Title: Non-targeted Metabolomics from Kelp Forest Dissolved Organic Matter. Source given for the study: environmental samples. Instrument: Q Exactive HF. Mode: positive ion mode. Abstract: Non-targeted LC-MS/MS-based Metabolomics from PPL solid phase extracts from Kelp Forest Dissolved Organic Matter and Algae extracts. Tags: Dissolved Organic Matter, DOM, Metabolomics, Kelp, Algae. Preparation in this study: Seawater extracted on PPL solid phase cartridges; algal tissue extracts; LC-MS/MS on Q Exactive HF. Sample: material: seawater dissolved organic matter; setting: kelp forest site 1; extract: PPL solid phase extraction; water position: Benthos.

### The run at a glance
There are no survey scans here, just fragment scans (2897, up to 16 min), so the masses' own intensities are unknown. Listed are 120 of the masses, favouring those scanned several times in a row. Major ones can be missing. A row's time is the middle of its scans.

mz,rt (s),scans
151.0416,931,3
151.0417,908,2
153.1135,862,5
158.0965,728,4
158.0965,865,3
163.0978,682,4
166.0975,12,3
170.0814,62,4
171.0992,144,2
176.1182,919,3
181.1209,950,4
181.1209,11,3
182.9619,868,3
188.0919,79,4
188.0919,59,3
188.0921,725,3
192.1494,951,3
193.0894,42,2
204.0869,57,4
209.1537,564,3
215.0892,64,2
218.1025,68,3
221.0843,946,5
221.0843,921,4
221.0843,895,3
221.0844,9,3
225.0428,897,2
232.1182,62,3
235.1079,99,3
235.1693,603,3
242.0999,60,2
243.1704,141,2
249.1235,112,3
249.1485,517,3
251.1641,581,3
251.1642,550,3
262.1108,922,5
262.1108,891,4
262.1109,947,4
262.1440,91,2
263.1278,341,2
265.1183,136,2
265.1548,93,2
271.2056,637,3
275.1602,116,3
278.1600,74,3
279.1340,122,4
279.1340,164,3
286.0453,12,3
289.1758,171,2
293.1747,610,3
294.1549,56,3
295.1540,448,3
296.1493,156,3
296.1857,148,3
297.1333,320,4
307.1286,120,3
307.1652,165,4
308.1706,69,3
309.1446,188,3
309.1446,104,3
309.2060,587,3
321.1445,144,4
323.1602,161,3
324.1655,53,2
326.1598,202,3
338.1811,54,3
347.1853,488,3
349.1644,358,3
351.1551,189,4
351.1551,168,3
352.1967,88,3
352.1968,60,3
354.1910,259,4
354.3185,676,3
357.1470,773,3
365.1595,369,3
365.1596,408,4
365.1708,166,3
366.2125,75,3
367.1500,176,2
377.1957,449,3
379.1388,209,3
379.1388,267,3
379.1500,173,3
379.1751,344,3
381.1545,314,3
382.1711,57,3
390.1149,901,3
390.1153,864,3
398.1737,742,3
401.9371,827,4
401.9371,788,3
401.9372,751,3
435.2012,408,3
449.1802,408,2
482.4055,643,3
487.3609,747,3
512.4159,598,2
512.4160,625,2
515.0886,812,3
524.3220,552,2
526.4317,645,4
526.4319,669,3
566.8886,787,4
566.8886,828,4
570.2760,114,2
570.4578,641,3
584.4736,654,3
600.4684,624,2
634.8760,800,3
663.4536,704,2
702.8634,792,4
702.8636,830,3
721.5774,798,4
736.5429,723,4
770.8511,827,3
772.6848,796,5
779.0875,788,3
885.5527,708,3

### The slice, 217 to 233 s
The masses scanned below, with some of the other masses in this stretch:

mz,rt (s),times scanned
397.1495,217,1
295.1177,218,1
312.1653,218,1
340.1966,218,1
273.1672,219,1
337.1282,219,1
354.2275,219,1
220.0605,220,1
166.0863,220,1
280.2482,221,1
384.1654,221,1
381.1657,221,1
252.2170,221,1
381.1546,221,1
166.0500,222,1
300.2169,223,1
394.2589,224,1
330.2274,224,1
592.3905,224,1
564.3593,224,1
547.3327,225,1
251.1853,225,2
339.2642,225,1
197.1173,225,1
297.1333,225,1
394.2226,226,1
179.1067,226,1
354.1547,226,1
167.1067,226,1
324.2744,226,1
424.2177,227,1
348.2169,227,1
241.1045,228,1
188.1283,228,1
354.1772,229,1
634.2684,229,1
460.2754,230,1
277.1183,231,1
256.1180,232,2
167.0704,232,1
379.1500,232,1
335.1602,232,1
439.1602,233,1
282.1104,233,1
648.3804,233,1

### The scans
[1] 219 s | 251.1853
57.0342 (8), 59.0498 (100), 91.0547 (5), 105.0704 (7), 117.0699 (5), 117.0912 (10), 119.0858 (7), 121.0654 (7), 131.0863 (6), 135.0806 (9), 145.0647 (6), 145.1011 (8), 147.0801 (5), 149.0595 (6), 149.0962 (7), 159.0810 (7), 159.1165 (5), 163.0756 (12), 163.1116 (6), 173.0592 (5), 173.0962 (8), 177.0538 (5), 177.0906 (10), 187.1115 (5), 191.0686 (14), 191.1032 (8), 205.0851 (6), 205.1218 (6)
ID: Ion C12H27O5+, likely [M+H]+ of C12H26O5; structure open. (p = 0.85).
Peak assignments:
57.0342 = C3H5O+
59.0498 = C3H7O+
91.0547 = C7H7+
105.0704 = C8H9+
117.0699 = C9H9+
117.0912 = C6H13O2+
119.0858 = C9H11+
121.0654 = C8H9O+
131.0863 = C10H11+
135.0806 = C9H11O+
149.0962 = C10H13O+
163.1116 = C11H15O+
Chance of each structure for C12H26O5 [M+H]+:
Tetrapropylene glycol, CC(O)COC(C)COC(C)COC(C)CO: 0.48
CC(O)COC(C)COCC(C)OCC(C)O: 0.05
none of these: 0.47

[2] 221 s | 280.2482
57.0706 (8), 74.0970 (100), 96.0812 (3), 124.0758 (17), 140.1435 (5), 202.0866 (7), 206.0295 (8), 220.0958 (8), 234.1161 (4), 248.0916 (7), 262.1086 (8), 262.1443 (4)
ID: Low-mass fragments fit 74.0970 C4H12N+.

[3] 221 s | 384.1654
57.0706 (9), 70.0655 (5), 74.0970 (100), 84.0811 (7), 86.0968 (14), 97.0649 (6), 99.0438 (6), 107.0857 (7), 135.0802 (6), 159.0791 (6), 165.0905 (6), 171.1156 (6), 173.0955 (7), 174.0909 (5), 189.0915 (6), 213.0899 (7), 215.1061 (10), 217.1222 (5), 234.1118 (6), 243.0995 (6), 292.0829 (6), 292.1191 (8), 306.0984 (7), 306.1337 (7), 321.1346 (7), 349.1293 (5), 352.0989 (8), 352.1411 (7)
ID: Best ion formula, uncertain: C18H26NO8+. (p = 0.68).
Peak assignments:
57.0706 = C4H9+
70.0655 = C4H8N+
74.0970 = C4H12N+
84.0811 = C5H10N+
86.0968 = C5H12N+
97.0649 = C6H9O+
99.0438 = C5H7O2+
107.0857 = C8H11+
135.0802 = C9H11O+
165.0905 = C10H13O2+
173.0955 = C12H13O+
174.0909 = C11H12NO+
189.0915 = C12H13O2+
215.1061 = C14H15O2+
217.1222 = C14H17O2+
292.1191 = C15H18NO5+
306.0984 = C15H16NO6+
306.1337 = C16H20NO5+
321.1346 = C17H21O6+
349.1293 = C18H21O7+

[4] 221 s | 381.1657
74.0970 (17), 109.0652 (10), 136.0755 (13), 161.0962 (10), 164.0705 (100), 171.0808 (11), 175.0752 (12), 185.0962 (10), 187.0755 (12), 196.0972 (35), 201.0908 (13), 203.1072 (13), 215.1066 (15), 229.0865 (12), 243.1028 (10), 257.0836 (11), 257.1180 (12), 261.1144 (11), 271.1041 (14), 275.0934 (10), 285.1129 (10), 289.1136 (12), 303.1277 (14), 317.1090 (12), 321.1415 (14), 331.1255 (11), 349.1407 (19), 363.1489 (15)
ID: Reads as calcium adduct ion (CaC12H29N4O7+). (p = 0.51)

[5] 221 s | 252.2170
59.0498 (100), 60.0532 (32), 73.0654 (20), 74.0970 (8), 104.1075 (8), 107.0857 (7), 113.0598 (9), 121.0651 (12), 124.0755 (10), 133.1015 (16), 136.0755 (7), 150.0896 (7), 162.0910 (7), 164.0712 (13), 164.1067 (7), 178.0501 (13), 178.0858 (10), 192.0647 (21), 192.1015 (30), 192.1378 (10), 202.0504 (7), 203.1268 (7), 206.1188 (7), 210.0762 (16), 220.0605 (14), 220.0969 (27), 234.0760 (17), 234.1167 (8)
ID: Low-mass fragments fit 104.1075 C5H14NO+, 74.0970 C4H12N+.

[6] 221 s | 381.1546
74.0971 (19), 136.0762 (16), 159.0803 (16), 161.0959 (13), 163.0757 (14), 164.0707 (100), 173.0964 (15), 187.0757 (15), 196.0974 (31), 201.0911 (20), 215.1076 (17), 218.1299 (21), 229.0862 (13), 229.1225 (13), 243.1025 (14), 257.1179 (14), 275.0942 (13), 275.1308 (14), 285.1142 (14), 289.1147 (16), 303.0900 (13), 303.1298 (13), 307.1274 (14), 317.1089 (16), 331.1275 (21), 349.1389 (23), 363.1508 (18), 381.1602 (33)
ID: The ion is C19H25O8+. This ion alone may not settle the call.

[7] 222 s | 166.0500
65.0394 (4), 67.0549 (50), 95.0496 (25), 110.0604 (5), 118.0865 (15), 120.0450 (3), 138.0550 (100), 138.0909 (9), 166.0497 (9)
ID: The ion is C8H8NO3+. (p = 0.99).
Peak assignments:
67.0549 = C5H7+
95.0496 = C6H7O+
110.0604 = C6H8NO+
138.0550 = C7H8NO2+
166.0497 = C8H8NO3+ precursor

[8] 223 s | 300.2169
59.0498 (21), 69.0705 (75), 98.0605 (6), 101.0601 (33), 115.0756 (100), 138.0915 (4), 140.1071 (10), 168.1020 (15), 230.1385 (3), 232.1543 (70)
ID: The ion is C16H30NO4+. (p = 0.93).
Peak assignments:
59.0498 = C3H7O+
69.0705 = C5H9+
98.0605 = C5H8NO+
101.0601 = C5H9O2+
115.0756 = C6H11O2+
140.1071 = C8H14NO+
168.1020 = C9H14NO2+
232.1543 = C11H22NO4+

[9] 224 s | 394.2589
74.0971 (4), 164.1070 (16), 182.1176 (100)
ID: The ion is C22H36NO5+. (p = 0.97).
Peak assignments:
164.1070 = C10H14NO+
182.1176 = C10H16NO2+

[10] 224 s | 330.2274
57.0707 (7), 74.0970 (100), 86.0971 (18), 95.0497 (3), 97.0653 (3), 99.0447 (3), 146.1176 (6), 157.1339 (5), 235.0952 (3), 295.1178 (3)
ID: Best ion formula, uncertain: C17H32NO5+. (p = 0.53).
Peak assignments:
57.0707 = C4H9+
74.0970 = C4H12N+
86.0971 = C5H12N+
146.1176 = C7H16NO2+

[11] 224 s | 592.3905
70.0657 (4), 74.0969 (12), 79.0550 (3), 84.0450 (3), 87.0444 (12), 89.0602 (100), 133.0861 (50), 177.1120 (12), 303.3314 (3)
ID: Ion C26H58NO13+, likely [M+NH4]+ of C26H54O13; structure open. (p = 0.75).
Peak assignments:
87.0444 = C4H7O2+
89.0602 = C4H9O2+
133.0861 = C6H13O3+
177.1120 = C8H17O4+
Chance of each structure for C26H54O13 [M+NH4]+:
CCOCCOCCOCCOCCOCCOCCOCCOCCOCCOCCOCCOCCO: 0.43
OCCOCCOCCOCCOCCOCCCCOCCOCCOCCOCCOCCOCCO: 0.05
none of these: 0.52

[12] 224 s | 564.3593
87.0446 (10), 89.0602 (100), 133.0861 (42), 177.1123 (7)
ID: C24H50O13, [M+NH4]+: dodecaethylene glycol or an isomer (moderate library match). OCCOCCOCCOCCOCCOCCOCCOCCOCCOCCOCCOCCO.
Peak assignments:
87.0446 = C4H7O2+
89.0602 = C4H9O2+
133.0861 = C6H13O3+
177.1123 = C8H17O4+

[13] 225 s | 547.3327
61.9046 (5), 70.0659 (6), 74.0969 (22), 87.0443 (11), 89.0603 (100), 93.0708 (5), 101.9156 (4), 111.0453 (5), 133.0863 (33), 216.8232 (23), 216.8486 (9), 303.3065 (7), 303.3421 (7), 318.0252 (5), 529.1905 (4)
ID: Appears at about the same time as scan 12, and the two masses fit one molecule, C24H50O13, as [M+NH4]+ there and [M+H]+ here. [M+H]+ of C24H50O13; best candidate, uncertain: dodecaethylene glycol, OCCOCCOCCOCCOCCOCCOCCOCCOCCOCCOCCOCCO. This ion alone may not settle the call. (p = 0.56).
Peak assignments:
87.0443 = C4H7O2+
89.0603 = C4H9O2+
93.0708 = C7H9+
133.0863 = C6H13O3+

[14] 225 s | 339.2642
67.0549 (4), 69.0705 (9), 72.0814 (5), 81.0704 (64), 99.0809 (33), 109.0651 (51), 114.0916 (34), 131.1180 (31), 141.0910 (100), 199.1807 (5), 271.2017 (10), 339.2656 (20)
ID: Ion C19H35N2O3+, likely [M+H]+ of C19H34N2O3; structure open. (p = 0.84).
Peak assignments:
67.0549 = C5H7+
69.0705 = C5H9+
72.0814 = C4H10N+
81.0704 = C6H9+
99.0809 = C6H11O+
109.0651 = C7H9O+
114.0916 = C6H12NO+
131.1180 = C6H15N2O+
141.0910 = C8H13O2+
199.1807 = C11H23N2O+
271.2017 = C14H27N2O3+
339.2656 = C19H35N2O3+ precursor

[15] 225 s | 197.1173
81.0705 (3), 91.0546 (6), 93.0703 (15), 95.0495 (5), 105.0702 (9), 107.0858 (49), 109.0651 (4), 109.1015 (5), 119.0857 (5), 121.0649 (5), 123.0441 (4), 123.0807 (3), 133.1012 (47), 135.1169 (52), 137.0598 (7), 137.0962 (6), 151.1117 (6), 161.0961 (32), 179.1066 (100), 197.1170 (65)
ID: [M+H]+, C11H16O3, CC1(C)CC(O)CC2(C)OC(=O)C=C12, Loliolide [level 2].
Peak assignments:
81.0705 = C6H9+
91.0546 = C7H7+
93.0703 = C7H9+
95.0495 = C6H7O+
105.0702 = C8H9+
107.0858 = C8H11+
109.0651 = C7H9O+
109.1015 = C8H13+
119.0857 = C9H11+
121.0649 = C8H9O+
123.0441 = C7H7O2+
123.0807 = C8H11O+
133.1012 = C10H13+
135.1169 = C10H15+
137.0598 = C8H9O2+
137.0962 = C9H13O+
151.1117 = C10H15O+
161.0961 = C11H13O+
179.1066 = C11H15O2+
197.1170 = C11H17O3+ precursor

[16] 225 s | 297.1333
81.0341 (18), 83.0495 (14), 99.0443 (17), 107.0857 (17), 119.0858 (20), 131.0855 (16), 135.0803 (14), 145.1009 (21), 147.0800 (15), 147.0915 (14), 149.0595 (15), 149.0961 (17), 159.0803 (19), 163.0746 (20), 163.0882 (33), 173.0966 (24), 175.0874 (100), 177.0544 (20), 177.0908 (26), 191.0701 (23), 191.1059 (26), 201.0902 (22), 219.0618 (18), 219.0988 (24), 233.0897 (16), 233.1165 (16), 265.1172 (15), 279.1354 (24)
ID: Ion C15H21O6+, likely [M+H]+ of C15H20O6; structure open. (p = 0.76).
Peak assignments:
81.0341 = C5H5O+
83.0495 = C5H7O+
99.0443 = C5H7O2+
107.0857 = C8H11+
119.0858 = C9H11+
131.0855 = C10H11+
135.0803 = C9H11O+
145.1009 = C11H13+
147.0800 = C10H11O+
149.0595 = C9H9O2+
149.0961 = C10H13O+
159.0803 = C11H11O+
173.0966 = C12H13O+
177.0544 = C10H9O3+
191.0701 = C11H11O3+

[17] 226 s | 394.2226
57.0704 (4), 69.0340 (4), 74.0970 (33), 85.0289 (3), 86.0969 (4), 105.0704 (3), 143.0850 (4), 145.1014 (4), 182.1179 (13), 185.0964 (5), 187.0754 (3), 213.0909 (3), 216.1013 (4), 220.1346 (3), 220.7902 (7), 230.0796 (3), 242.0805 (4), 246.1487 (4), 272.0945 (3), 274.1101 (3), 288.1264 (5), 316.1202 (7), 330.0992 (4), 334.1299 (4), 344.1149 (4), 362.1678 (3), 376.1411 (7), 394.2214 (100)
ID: Best ion formula, uncertain: C21H32NO6+. (p = 0.81).
Peak assignments:
57.0704 = C4H9+
69.0340 = C4H5O+
74.0970 = C4H12N+
85.0289 = C4H5O2+
86.0969 = C5H12N+
105.0704 = C8H9+
143.0850 = C11H11+
145.1014 = C11H13+
182.1179 = C10H16NO2+
185.0964 = C13H13O+
187.0754 = C12H11O2+
213.0909 = C14H13O2+
220.1346 = C13H18NO2+
246.1487 = C15H20NO2+
394.2214 = C21H32NO6+ precursor

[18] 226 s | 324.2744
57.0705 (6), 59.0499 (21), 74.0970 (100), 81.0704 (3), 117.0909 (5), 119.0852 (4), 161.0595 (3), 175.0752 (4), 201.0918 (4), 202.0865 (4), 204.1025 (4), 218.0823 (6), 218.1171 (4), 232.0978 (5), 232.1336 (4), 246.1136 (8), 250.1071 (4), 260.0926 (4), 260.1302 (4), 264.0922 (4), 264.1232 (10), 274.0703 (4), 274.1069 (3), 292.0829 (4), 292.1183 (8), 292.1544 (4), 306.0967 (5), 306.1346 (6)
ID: Best ion formula, uncertain: C16H38NO5+. (p = 0.57).
Peak assignments:
57.0705 = C4H9+
59.0499 = C3H7O+
117.0909 = C6H13O2+

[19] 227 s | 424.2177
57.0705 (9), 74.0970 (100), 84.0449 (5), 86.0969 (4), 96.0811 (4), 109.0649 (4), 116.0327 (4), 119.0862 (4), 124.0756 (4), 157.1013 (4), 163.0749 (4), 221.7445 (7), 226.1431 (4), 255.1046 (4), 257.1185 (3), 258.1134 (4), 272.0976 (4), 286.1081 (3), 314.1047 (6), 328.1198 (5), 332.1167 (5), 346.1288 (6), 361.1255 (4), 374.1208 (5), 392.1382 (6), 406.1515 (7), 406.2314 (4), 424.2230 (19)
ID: Candidate ion formulas, none certain: C18H34NO10+, score 0.37. Low-mass fragments fit 84.0449 C4H6NO+, 74.0970 C4H12N+.

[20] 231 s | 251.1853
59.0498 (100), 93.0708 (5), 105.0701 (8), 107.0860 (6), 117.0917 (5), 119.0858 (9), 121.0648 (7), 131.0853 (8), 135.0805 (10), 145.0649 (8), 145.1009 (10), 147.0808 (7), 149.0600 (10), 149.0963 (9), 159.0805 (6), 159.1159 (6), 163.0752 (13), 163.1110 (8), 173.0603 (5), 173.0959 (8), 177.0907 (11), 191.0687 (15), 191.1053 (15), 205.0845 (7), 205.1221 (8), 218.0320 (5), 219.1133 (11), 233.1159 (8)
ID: Best ion formula, uncertain: C12H27O5+. (p = 0.57).
Peak assignments:
59.0498 = C3H7O+
93.0708 = C7H9+
105.0701 = C8H9+
107.0860 = C8H11+
117.0917 = C6H13O2+
119.0858 = C9H11+
121.0648 = C8H9O+
131.0853 = C10H11+
135.0805 = C9H11O+
149.0963 = C10H13O+
Chance of each structure for C12H26O5 [M+H]+:
Tetrapropylene glycol, CC(O)COC(C)COC(C)COC(C)CO: 0.37
CC(O)COC(C)COCC(C)OCC(C)O: 0.04
none of these: 0.59

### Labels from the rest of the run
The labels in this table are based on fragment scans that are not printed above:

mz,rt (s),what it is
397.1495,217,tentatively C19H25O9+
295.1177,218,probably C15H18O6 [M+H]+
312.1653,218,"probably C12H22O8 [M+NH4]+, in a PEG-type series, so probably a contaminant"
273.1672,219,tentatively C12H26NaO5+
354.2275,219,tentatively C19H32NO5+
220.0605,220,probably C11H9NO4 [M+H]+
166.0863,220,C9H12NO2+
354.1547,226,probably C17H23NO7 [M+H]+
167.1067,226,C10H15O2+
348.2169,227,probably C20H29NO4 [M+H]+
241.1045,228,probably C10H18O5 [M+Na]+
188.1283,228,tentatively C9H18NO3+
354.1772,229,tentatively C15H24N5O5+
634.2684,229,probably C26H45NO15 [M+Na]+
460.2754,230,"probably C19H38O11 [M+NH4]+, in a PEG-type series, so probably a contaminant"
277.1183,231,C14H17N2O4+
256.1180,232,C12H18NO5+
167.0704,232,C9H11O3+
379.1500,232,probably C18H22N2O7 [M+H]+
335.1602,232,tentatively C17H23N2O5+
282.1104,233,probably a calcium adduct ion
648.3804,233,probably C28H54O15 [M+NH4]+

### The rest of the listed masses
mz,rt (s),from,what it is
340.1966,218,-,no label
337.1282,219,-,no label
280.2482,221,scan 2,no label
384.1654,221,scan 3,tentatively C18H26NO8+
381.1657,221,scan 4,probably a calcium adduct ion
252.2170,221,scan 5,no label
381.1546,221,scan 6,probably C19H25O8+
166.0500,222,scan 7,C8H8NO3+
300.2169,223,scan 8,C16H30NO4+
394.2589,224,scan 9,C22H36NO5+
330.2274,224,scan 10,tentatively C17H32NO5+
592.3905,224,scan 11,probably C26H54O13 [M+NH4]+
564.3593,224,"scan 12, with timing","probably [M+NH4]+ of the molecule that gives 547.3327 (tentatively dodecaethylene glycol), usually a lab contaminant"
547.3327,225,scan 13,"tentatively dodecaethylene glycol, C24H50O13 [M+H]+, usually a lab contaminant"
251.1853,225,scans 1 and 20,probably C12H26O5 [M+H]+
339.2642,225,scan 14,probably C19H34N2O3 [M+H]+
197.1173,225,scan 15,"putatively Loliolide, C11H16O3 [M+H]+"
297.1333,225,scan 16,probably C15H20O6 [M+H]+
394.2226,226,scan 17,tentatively C21H32NO6+
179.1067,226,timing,probably [M+H-H2O]+ of the molecule that gives 197.1173 (putatively Loliolide)
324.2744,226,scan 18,tentatively C16H38NO5+
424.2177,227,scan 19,no label
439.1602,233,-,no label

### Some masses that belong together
- At 225 s, 2 masses probably come from one molecule, tentatively dodecaethylene glycol (C24H50O13), usually a lab contaminant: 547.3327 [M+H]+ and 564.3593 [M+NH4]+.
- At 225 s, 2 masses probably come from one molecule, putatively Loliolide (C11H16O3): 197.1173 [M+H]+ and 179.1067 [M+H-H2O]+.